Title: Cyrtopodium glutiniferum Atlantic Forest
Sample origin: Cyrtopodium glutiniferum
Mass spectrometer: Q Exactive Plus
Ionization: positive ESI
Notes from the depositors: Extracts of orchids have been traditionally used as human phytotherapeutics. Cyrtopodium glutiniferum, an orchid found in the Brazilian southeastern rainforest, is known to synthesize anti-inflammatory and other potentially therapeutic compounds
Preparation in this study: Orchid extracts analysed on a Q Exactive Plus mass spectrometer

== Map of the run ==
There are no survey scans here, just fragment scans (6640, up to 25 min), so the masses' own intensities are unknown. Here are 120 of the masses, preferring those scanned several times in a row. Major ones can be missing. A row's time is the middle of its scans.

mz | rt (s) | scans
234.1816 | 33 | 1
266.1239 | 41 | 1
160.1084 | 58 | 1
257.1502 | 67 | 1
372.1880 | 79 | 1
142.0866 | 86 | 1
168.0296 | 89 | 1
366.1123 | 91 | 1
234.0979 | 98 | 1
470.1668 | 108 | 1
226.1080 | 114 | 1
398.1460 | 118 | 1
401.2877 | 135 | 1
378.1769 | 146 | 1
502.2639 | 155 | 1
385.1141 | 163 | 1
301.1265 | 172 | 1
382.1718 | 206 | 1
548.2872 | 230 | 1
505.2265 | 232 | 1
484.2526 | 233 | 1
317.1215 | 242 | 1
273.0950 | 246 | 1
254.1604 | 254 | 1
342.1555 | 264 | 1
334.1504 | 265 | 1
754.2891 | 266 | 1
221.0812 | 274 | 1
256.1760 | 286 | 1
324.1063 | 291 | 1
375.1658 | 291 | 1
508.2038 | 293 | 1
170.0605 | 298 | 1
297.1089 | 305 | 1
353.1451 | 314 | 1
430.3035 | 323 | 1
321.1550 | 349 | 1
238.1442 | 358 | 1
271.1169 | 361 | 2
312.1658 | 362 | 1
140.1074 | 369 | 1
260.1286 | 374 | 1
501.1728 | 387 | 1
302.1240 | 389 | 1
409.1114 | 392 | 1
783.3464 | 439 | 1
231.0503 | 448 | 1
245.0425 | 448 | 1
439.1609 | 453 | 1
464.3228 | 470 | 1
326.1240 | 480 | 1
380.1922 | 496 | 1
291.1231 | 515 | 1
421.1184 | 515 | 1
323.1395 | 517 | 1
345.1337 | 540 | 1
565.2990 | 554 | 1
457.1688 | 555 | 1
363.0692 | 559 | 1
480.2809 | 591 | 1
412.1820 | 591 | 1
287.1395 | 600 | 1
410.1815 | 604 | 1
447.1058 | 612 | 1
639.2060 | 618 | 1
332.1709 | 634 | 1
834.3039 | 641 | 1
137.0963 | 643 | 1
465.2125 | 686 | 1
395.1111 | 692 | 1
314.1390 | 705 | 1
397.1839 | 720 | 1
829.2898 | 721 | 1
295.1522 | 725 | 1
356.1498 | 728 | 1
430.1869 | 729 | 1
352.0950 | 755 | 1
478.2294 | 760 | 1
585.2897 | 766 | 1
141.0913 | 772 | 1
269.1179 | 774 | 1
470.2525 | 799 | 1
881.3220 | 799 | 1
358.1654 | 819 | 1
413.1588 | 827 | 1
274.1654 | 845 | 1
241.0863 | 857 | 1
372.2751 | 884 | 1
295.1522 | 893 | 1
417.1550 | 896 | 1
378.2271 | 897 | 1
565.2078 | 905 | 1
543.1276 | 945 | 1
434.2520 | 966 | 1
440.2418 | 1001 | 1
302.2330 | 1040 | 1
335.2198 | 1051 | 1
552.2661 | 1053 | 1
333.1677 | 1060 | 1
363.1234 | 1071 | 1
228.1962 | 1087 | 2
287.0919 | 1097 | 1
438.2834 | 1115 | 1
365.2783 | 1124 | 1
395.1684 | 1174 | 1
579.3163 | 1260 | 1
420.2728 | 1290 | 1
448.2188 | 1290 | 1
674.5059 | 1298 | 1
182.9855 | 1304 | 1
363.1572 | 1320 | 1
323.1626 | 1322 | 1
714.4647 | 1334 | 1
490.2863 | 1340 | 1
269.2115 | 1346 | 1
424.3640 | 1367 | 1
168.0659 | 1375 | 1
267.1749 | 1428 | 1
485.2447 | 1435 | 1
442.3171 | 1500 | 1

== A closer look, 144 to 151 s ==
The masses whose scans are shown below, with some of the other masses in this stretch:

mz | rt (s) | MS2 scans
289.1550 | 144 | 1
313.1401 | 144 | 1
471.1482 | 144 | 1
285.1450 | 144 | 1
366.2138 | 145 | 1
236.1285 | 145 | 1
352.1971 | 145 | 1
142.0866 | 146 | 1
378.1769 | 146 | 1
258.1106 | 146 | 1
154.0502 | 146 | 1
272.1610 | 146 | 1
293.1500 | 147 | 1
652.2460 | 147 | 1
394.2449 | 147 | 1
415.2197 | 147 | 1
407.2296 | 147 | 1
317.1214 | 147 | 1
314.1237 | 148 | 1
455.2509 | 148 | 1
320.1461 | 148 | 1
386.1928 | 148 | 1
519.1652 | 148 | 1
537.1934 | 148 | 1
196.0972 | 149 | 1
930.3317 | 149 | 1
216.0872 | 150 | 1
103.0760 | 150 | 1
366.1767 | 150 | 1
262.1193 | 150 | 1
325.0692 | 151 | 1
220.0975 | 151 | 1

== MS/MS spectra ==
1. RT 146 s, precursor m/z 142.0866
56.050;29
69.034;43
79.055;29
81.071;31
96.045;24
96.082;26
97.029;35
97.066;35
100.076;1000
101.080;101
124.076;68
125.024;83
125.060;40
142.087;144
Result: Ion formula C7H12NO2+; adduct and structure open.
Peaks:
- 142.087 = C7H12NO2+ (precursor)
- 125.060 = C7H9O2+ loss of NH3
- 124.076 = C7H10NO+ loss of H2O
- 100.076 = C5H10NO+ loss of C2H2O
- 69.034 = C4H5O+ loss of C3H7NO

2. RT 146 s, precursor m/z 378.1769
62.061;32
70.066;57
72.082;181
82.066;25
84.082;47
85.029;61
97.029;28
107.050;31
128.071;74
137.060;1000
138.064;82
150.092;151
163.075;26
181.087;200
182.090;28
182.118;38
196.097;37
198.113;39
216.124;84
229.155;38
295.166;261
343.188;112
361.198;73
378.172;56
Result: Ion formula probably C16H28NO9+.
Ranked candidates for C16H24O9 [M+NH4]+:
- 18% COc1cc(OC2OC(CO)C(O)C(O)C2O)ccc1CC(O)CO
- 3% COc1cc(CC(O)CO)ccc1OC1OC(CO)C(O)C(O)C1O
- 79% other
Peaks:
- 216.124 = C10H18NO4+ loss of C6H10O5
- 181.087 = C10H13O3+ loss of C6H15NO6
- 150.092 = C9H12NO+
- 137.060 = C8H9O2+
- 85.029 = C4H5O2+

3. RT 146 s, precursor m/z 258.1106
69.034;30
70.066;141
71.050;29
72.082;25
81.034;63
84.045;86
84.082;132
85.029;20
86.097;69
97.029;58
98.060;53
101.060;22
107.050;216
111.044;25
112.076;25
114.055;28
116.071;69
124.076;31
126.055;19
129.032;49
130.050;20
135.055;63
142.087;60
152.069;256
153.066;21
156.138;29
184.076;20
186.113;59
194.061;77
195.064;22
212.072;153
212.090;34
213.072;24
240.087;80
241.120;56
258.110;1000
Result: [M+Na]+ of C13H17NO3; a weak lead is O=C(O)C1(NCc2ccccc2O)CCCC1 or something close to it.
Peaks:
- 258.110 = C13H17NNaO3+ (precursor)
- 186.113 = C9H16NO3+ loss of C4HNa
- 152.069 = C6H11NNaO2+ loss of C7H6O
- 142.087 = C7H12NO2+ loss of C6H5NaO
- 130.050 = C5H8NO3+ loss of C8H9Na
- 129.032 = C7H6NaO+ loss of C6H11NO2
- 126.055 = C6H8NO2+ loss of C7H9NaO
- 124.076 = C7H10NO+ loss of C6H7NaO2
- 116.071 = C5H10NO2+ loss of C8H7NaO
- 114.055 = C5H8NO2+ loss of C8H9NaO
- 112.076 = C6H10NO+ loss of C7H7NaO2
- 111.044 = C6H7O2+ loss of C7H10NNaO
- 107.050 = C7H7O+ loss of C6H10NNaO2
- 101.060 = C5H9O2+ loss of C8H8NNaO
- 98.060 = C5H8NO+ loss of C8H9NaO2
- 97.029 = C5H5O2+ loss of C8H12NNaO
- 86.097 = C5H12N+ loss of C8H5NaO3
- 85.029 = C4H5O2+ loss of C9H12NNaO
- 84.082 = C5H10N+ loss of C8H7NaO3
- 84.045 = C4H6NO+ loss of C9H11NaO2
- 81.034 = C5H5O+ loss of C8H12NNaO2
- 72.082 = C4H10N+ loss of C9H7NaO3
- 71.050 = C4H7O+ loss of C9H10NNaO2
- 70.066 = C4H8N+ loss of C9H9NaO3
- 69.034 = C4H5O+ loss of C9H12NNaO2

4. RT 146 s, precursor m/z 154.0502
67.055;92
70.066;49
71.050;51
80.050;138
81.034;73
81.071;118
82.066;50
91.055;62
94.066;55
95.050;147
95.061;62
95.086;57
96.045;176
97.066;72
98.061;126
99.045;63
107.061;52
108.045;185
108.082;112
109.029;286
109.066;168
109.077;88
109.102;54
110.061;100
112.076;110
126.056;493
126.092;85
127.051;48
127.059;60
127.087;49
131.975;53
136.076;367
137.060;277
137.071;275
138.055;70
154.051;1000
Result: C7H8NO3+; most likely C7H7NO3 as [M+H]+. No structure assigned.

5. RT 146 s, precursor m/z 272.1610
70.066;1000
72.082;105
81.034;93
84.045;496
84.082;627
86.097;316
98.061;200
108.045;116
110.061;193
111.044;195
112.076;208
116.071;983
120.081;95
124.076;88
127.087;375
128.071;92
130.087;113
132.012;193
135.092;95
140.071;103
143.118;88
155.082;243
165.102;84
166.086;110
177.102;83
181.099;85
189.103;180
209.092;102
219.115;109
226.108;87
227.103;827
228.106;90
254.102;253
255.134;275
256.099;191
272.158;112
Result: Ion formula C12H22N3O4+; adduct and structure open.
Peaks:
- 255.134 = C12H19N2O4+ loss of NH3
- 227.103 = C10H15N2O4+ loss of C2H7N
- 226.108 = C11H16NO4+ loss of CH6N2
- 219.115 = C12H15N2O2+ loss of 2 H2O + NH3
- 209.092 = C10H13N2O3+
- 189.103 = C11H13N2O+
- 181.099 = C9H13N2O2+ loss of C3H9NO2
- 177.102 = C10H13N2O+
- 166.086 = C9H12NO2+ loss of C3H10N2O2
- 165.102 = C9H13N2O+ loss of C3H9NO3
- 155.082 = C7H11N2O2+ loss of C5H11NO2
- 143.118 = C7H15N2O+ loss of C5H7NO3
- 140.071 = C7H10NO2+ loss of C5H12N2O2
- 135.092 = C8H11N2+ loss of C4H11NO4
- 130.087 = C6H12NO2+ loss of C6H10N2O2
- 128.071 = C6H10NO2+ loss of C6H12N2O2
- 127.087 = C6H11N2O+ loss of C6H11NO3
- 124.076 = C7H10NO+ loss of C5H12N2O3
- 120.081 = C8H10N+ loss of C4H12N2O4
- 116.071 = C5H10NO2+ loss of C7H12N2O2
- 112.076 = C6H10NO+ loss of C6H12N2O3
- 111.044 = C6H7O2+ loss of C6H15N3O2
- 110.061 = C6H8NO+ loss of C6H14N2O3
- 108.045 = C6H6NO+ loss of C6H16N2O3
- 98.061 = C5H8NO+ loss of C7H14N2O3
- 86.097 = C5H12N+ loss of C7H10N2O4
- 84.082 = C5H10N+ loss of C7H12N2O4
- 84.045 = C4H6NO+ loss of C8H16N2O3
- 81.034 = C5H5O+ loss of C7H17N3O3
- 72.082 = C4H10N+
- 70.066 = C4H8N+

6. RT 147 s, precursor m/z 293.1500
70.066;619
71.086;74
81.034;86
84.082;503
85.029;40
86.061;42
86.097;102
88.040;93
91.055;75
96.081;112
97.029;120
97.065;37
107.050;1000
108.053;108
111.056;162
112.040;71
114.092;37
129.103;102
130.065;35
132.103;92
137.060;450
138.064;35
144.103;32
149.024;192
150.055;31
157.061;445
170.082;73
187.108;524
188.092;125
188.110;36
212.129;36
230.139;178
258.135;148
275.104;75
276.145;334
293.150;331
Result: Ion formula probably C15H21N2O4+. This ion alone may not settle the call.
Peaks:
- 293.150 = C15H21N2O4+ (precursor)
- 188.092 = C8H14NO4+ loss of C7H7N
- 187.108 = C8H15N2O3+ loss of C7H6O
- 170.082 = C8H12NO3+ loss of C7H9NO
- 157.061 = C6H9N2O3+ loss of C9H12O
- 149.024 = C8H5O3+ loss of C7H16N2O
- 137.060 = C8H9O2+ loss of C7H12N2O2
- 132.103 = C6H14NO2+ loss of C9H7NO2
- 129.103 = C6H13N2O+ loss of C9H8O3
- 112.040 = C5H6NO2+ loss of C10H15NO2
- 111.056 = C5H7N2O+ loss of C10H14O3
- 107.050 = C7H7O+ loss of C8H14N2O3
- 97.029 = C5H5O2+ loss of C10H16N2O2
- 96.081 = C6H10N+ loss of C9H11NO4
- 91.055 = C7H7+
- 88.040 = C3H6NO2+
- 86.097 = C5H12N+
- 86.061 = C4H8NO+
- 85.029 = C4H5O2+
- 84.082 = C5H10N+
- 81.034 = C5H5O+
- 71.086 = C5H11+
- 70.066 = C4H8N+

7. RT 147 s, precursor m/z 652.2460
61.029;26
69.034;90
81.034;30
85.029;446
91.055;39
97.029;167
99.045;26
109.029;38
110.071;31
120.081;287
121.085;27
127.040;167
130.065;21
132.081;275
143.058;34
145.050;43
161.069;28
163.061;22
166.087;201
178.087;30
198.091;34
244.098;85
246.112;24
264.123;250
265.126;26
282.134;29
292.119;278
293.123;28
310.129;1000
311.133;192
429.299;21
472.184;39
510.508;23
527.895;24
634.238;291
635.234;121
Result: C27H42NO17+; most likely C27H41NO17 as [M+H]+. No structure assigned.
Peaks:
- 634.238 = C27H40NO16+ loss of H2O
- 310.129 = C15H20NO6+
- 292.119 = C15H18NO5+
- 244.098 = C14H14NO3+
- 166.087 = C9H12NO2+
- 145.050 = C6H9O4+
- 132.081 = C9H10N+
- 127.040 = C6H7O3+
- 120.081 = C8H10N+
- 97.029 = C5H5O2+
- 85.029 = C4H5O2+
- 69.034 = C4H5O+

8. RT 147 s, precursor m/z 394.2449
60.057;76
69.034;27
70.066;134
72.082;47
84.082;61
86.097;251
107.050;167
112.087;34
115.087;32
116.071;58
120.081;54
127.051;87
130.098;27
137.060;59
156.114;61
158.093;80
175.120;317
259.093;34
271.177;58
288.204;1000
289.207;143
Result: Ion formula probably C19H32N5O4+.
Peaks:
- 288.204 = C12H26N5O3+ loss of C7H6O
- 175.120 = C6H15N4O2+
- 158.093 = C6H12N3O2+
- 156.114 = C7H14N3O+
- 137.060 = C8H9O2+
- 127.051 = C5H7N2O2+
- 120.081 = C8H10N+
- 116.071 = C5H10NO2+
- 107.050 = C7H7O+
- 86.097 = C5H12N+
- 84.082 = C5H10N+
- 72.082 = C4H10N+
- 70.066 = C4H8N+

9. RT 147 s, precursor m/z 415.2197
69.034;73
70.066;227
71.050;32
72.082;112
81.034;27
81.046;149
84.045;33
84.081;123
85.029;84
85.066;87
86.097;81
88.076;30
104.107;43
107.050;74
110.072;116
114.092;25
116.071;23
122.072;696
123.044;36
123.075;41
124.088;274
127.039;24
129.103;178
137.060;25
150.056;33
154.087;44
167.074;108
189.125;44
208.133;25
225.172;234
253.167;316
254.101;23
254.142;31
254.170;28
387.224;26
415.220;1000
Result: Formula candidates: C18H31N4O7+ 0.24. Neutral losses: C6H10O5 to 253.167. Fragments with one fitting formula: 154.087 C8H12NO2+, 129.103 C6H13N2O+, 124.088 C6H10N3+, 123.044 C7H7O2+, 122.072 C6H8N3+, 110.072 C5H8N3+, 107.050 C7H7O+, 104.107 C5H14NO+, 86.097 C5H12N+, 85.066 C5H9O+, 85.029 C4H5O2+, 84.081 C5H10N+, 72.082 C4H10N+, 69.034 C4H5O+. Often a marker: 110.072 (histidine immonium), 84.081 (lysine or pipecolate immonium); isomers are possible.

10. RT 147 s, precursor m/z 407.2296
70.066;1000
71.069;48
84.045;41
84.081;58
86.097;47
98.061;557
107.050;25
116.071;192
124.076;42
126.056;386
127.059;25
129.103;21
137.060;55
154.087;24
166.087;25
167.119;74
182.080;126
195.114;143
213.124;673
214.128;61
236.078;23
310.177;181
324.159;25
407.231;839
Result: C20H31N4O5+; most likely C20H30N4O5 as [M+H]+. No structure assigned.
Ranked candidates for C20H30N4O5 [M+H]+:
- 22% O=C(O)C1CCCN1C(=O)C1CCCN1C(=O)C1CCCN1C(=O)C1CCCN1 (in silico)
- 3% O=C(OC(=O)C1CCCN1C(=O)C1CCCN1)C1CCCN1C(=O)C1CCCN1
- 75% other
Peaks:
- 407.231 = C20H31N4O5+ (precursor)
- 310.177 = C15H24N3O4+ loss of C5H7NO
- 213.124 = C10H17N2O3+ loss of C10H14N2O2
- 195.114 = C10H15N2O2+
- 182.080 = C7H10N4O2+•
- 167.119 = C9H15N2O+
- 137.060 = C8H9O2+
- 126.056 = C6H8NO2+
- 124.076 = C7H10NO+
- 116.071 = C5H10NO2+
- 98.061 = C5H8NO+
- 86.097 = C5H12N+
- 84.081 = C5H10N+
- 84.045 = C4H6NO+
- 70.066 = C4H8N+

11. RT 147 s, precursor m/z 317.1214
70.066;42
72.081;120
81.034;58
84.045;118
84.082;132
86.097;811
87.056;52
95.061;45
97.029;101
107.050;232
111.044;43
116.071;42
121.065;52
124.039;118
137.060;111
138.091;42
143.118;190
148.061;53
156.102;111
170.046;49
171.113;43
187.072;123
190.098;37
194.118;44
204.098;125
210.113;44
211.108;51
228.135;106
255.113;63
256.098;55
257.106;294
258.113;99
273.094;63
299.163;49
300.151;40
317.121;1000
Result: Fragments with one fitting formula: 171.113 C8H15N2O2+, 170.046 C7H8NO4+, 148.061 C5H10NO4+, 143.118 C7H15N2O+, 121.065 C8H9O+, 116.071 C5H10NO2+, 111.044 C6H7O2+, 107.050 C7H7O+, 97.029 C5H5O2+, 95.061 C5H7N2+, 87.056 C3H7N2O+, 86.097 C5H12N+, 84.082 C5H10N+, 84.045 C4H6NO+, 81.034 C5H5O+, 72.081 C4H10N+, 70.066 C4H8N+. Often a marker: 86.097 (leucine or isoleucine immonium), 84.082 (lysine or pipecolate immonium); isomers are possible.

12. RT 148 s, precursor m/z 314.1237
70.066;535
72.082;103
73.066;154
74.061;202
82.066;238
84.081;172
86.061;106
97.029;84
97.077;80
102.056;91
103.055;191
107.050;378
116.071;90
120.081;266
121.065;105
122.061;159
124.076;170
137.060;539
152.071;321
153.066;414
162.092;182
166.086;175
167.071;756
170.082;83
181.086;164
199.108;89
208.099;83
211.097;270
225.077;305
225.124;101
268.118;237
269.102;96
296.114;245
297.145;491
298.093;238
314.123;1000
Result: Neutral losses: H2O to 296.114, CH3NO to 269.102, CH2O2 to 268.118, C6H10O5 to 152.071. Fragments with one fitting formula: 170.082 C8H12NO3+, 152.071 C8H10NO2+, 137.060 C8H9O2+, 124.076 C7H10NO+, 121.065 C8H9O+, 120.081 C8H10N+, 116.071 C5H10NO2+, 107.050 C7H7O+, 103.055 C8H7+, 102.056 C4H8NO2+, 97.077 C5H9N2+, 86.061 C4H8NO+, 84.081 C5H10N+, 82.066 C5H8N+, 74.061 C3H8NO+, 72.082 C4H10N+. Often a marker: 120.081 (phenylalanine immonium), 84.081 (lysine or pipecolate immonium); isomers are possible.

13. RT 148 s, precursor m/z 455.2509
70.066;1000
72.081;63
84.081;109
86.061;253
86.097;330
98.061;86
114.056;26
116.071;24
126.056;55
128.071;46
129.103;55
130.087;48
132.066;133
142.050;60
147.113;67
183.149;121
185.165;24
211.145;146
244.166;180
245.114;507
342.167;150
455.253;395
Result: C21H35N4O7+; most likely C21H34N4O7 as [M+H]+. No structure assigned.
Peaks:
- 455.253 = C21H35N4O7+ (precursor)
- 342.167 = C15H24N3O6+ loss of C6H11NO
- 245.114 = C10H17N2O5+
- 244.166 = C11H22N3O3+
- 211.145 = C11H19N2O2+
- 183.149 = C10H19N2O+
- 147.113 = C6H15N2O2+
- 142.050 = C6H8NO3+
- 132.066 = C5H10NO3+
- 130.087 = C6H12NO2+
- 129.103 = C6H13N2O+
- 128.071 = C6H10NO2+
- 126.056 = C6H8NO2+
- 98.061 = C5H8NO+
- 86.097 = C5H12N+
- 86.061 = C4H8NO+
- 84.081 = C5H10N+
- 72.081 = C4H10N+
- 70.066 = C4H8N+

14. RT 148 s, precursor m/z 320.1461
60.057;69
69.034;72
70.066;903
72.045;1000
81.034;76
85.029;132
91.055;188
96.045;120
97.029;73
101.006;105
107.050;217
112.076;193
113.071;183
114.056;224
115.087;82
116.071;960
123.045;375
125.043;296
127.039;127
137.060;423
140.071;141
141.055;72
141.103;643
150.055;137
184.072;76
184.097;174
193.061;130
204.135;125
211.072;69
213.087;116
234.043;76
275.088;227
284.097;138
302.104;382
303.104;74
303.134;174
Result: Neutral losses: C2H7N to 275.088. Fragments with one fitting formula: 150.055 C8H8NO2+, 141.103 C7H13N2O+, 141.055 C7H9O3+, 140.071 C7H10NO2+, 127.039 C6H7O3+, 123.045 C7H7O2+, 116.071 C5H10NO2+, 115.087 C5H11N2O+, 114.056 C5H8NO2+, 113.071 C5H9N2O+, 112.076 C6H10NO+, 107.050 C7H7O+, 97.029 C5H5O2+, 96.045 C5H6NO+, 91.055 C7H7+, 85.029 C4H5O2+, 81.034 C5H5O+, 69.034 C4H5O+. Often a marker: 91.055 (benzyl or tropylium); isomers are possible.

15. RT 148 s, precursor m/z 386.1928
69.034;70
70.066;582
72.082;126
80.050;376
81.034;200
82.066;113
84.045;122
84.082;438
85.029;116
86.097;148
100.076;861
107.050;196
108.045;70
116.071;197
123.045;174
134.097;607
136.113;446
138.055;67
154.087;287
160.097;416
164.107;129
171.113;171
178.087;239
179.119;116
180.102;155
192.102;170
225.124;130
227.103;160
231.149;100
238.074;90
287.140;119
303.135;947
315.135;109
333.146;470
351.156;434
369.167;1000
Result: Ion formula probably C17H28N3O7+.
Peaks:
- 369.167 = C17H25N2O7+ loss of NH3
- 351.156 = C17H23N2O6+ loss of H2O + NH3
- 333.146 = C17H21N2O5+ loss of 2 H2O + NH3
- 315.135 = C17H19N2O4+
- 303.135 = C16H19N2O4+
- 287.140 = C16H19N2O3+
- 227.103 = C10H15N2O4+ loss of C7H13NO3
- 225.124 = C11H17N2O3+ loss of C6H11NO4
- 192.102 = C11H14NO2+ loss of C6H14N2O5
- 180.102 = C10H14NO2+
- 179.119 = C10H15N2O+
- 178.087 = C10H12NO2+
- 171.113 = C8H15N2O2+
- 164.107 = C10H14NO+
- 160.097 = C7H14NO3+
- 154.087 = C8H12NO2+
- 138.055 = C7H8NO2+
- 136.113 = C9H14N+
- 134.097 = C9H12N+
- 123.045 = C7H7O2+
- 116.071 = C5H10NO2+
- 108.045 = C6H6NO+
- 107.050 = C7H7O+
- 100.076 = C5H10NO+
- 86.097 = C5H12N+
- 85.029 = C4H5O2+
- 84.082 = C5H10N+
- 84.045 = C4H6NO+
- 82.066 = C5H8N+
- 81.034 = C5H5O+
- 80.050 = C5H6N+
- 72.082 = C4H10N+
- 70.066 = C4H8N+
- 69.034 = C4H5O+

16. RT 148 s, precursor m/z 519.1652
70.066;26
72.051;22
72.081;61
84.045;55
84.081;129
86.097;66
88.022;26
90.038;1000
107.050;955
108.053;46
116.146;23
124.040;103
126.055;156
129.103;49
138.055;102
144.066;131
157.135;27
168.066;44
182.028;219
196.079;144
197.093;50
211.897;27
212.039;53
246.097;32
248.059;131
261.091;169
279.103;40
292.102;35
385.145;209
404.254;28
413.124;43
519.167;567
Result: Fragments with one fitting formula: 126.055 C6H8NO2+, 124.040 C6H6NO2+, 107.050 C7H7O+, 86.097 C5H12N+, 84.081 C5H10N+, 84.045 C4H6NO+, 72.081 C4H10N+.

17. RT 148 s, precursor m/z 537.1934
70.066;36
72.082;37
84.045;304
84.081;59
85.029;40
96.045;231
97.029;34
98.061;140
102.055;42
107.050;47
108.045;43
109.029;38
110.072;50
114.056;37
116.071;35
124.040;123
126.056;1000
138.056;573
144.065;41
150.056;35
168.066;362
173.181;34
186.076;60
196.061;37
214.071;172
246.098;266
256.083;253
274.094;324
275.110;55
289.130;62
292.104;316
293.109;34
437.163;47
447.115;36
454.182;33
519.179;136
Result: Ion formula C21H33N2O14+; adduct and structure open. Class: Organooxygen compounds.
Peaks:
- 437.163 = C13H29N2O14+ loss of C8H4
- 292.104 = C11H18NO8+
- 289.130 = C13H21O7+
- 275.110 = C7H19N2O9+
- 274.094 = C11H16NO7+
- 256.083 = C11H14NO6+
- 246.098 = C10H16NO6+
- 214.071 = C9H12NO5+
- 186.076 = C8H12NO4+
- 168.066 = C8H10NO3+
- 138.056 = C7H8NO2+
- 126.056 = C6H8NO2+
- 124.040 = C6H6NO2+
- 108.045 = C6H6NO+
- 107.050 = C7H7O+
- 102.055 = C4H8NO2+
- 98.061 = C5H8NO+
- 96.045 = C5H6NO+
- 84.081 = C5H10N+
- 84.045 = C4H6NO+

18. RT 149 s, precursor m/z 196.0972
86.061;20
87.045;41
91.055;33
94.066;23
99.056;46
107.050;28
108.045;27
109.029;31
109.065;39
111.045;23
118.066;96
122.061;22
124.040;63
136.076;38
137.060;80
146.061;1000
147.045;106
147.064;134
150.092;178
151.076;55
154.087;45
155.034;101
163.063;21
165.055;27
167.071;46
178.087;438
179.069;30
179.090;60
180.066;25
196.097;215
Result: C10H14NO3+; most likely C10H13NO3 as [M+H]+. No structure assigned.
Peaks:
- 196.097 = C10H14NO3+ (precursor)
- 178.087 = C10H12NO2+ loss of H2O
- 167.071 = C9H11O3+ loss of CH3N
- 154.087 = C8H12NO2+ loss of C2H2O
- 151.076 = C9H11O2+ loss of CH3NO
- 150.092 = C9H12NO+ loss of CH2O2
- 147.045 = C9H7O2+
- 146.061 = C9H8NO+
- 137.060 = C8H9O2+ loss of C2H5NO
- 124.040 = C6H6NO2+ loss of C4H8O
- 118.066 = C8H8N+ loss of C2H6O3
- 87.045 = C4H7O2+ loss of C6H7NO

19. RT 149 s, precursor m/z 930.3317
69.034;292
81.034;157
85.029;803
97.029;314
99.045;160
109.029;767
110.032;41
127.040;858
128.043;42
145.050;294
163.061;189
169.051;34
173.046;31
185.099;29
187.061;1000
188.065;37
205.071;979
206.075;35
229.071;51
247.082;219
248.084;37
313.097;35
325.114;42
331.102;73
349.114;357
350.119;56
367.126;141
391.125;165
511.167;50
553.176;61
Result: C34H60NO28+; most likely C34H56O28 as [M+NH4]+. No structure assigned. Class: Organooxygen compounds.
Peaks:
- 511.167 = C20H31O15+
- 391.125 = C16H23O11+
- 367.126 = C14H23O11+
- 349.114 = C14H21O10+
- 325.114 = C12H21O10+
- 247.082 = C10H15O7+
- 205.071 = C8H13O6+
- 187.061 = C8H11O5+
- 163.061 = C6H11O5+
- 145.050 = C6H9O4+
- 127.040 = C6H7O3+
- 109.029 = C6H5O2+
- 99.045 = C5H7O2+
- 97.029 = C5H5O2+
- 85.029 = C4H5O2+
- 81.034 = C5H5O+
- 69.034 = C4H5O+

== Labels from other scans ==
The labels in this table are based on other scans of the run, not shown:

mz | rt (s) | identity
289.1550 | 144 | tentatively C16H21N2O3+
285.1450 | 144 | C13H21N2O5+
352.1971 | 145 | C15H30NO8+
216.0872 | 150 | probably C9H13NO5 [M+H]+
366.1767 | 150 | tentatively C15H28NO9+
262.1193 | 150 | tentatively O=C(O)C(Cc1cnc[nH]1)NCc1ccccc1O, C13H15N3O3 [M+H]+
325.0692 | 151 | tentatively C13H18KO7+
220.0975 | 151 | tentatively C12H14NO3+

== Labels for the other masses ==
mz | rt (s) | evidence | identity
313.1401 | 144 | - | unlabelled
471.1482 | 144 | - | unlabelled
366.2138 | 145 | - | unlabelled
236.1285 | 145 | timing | probably [M+H]+ of the molecule that gives 258.1106 (tentatively O=C(O)C1(NCc2ccccc2O)CCCC1 or an isomer)
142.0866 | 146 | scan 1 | C7H12NO2+
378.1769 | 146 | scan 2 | tentatively C16H28NO9+
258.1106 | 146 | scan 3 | tentatively O=C(O)C1(NCc2ccccc2O)CCCC1 or an isomer, C13H17NO3 [M+Na]+
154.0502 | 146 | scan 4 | probably C7H7NO3 [M+H]+
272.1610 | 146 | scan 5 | C12H22N3O4+
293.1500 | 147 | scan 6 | tentatively C15H21N2O4+
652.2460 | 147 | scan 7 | probably C27H41NO17 [M+H]+
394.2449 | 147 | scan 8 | tentatively C19H32N5O4+
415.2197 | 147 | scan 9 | unlabelled
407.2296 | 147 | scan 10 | probably C20H30N4O5 [M+H]+
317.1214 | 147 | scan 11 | unlabelled
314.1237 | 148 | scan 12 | unlabelled
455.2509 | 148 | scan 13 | probably C21H34N4O7 [M+H]+
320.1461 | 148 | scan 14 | unlabelled
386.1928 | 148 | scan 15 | tentatively C17H28N3O7+
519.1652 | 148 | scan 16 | unlabelled
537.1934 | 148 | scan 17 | C21H33N2O14+
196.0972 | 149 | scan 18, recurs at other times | probably C10H13NO3 [M+H]+ (perhaps background, or a peak's tail)
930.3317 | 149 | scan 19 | probably C34H56O28 [M+NH4]+
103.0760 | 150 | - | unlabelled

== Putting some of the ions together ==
- At 146 s, 2 masses probably come from one molecule, tentatively O=C(O)C1(NCc2ccccc2O)CCCC1 or an isomer (C13H17NO3): 258.1106 [M+Na]+ and 236.1285 [M+H]+.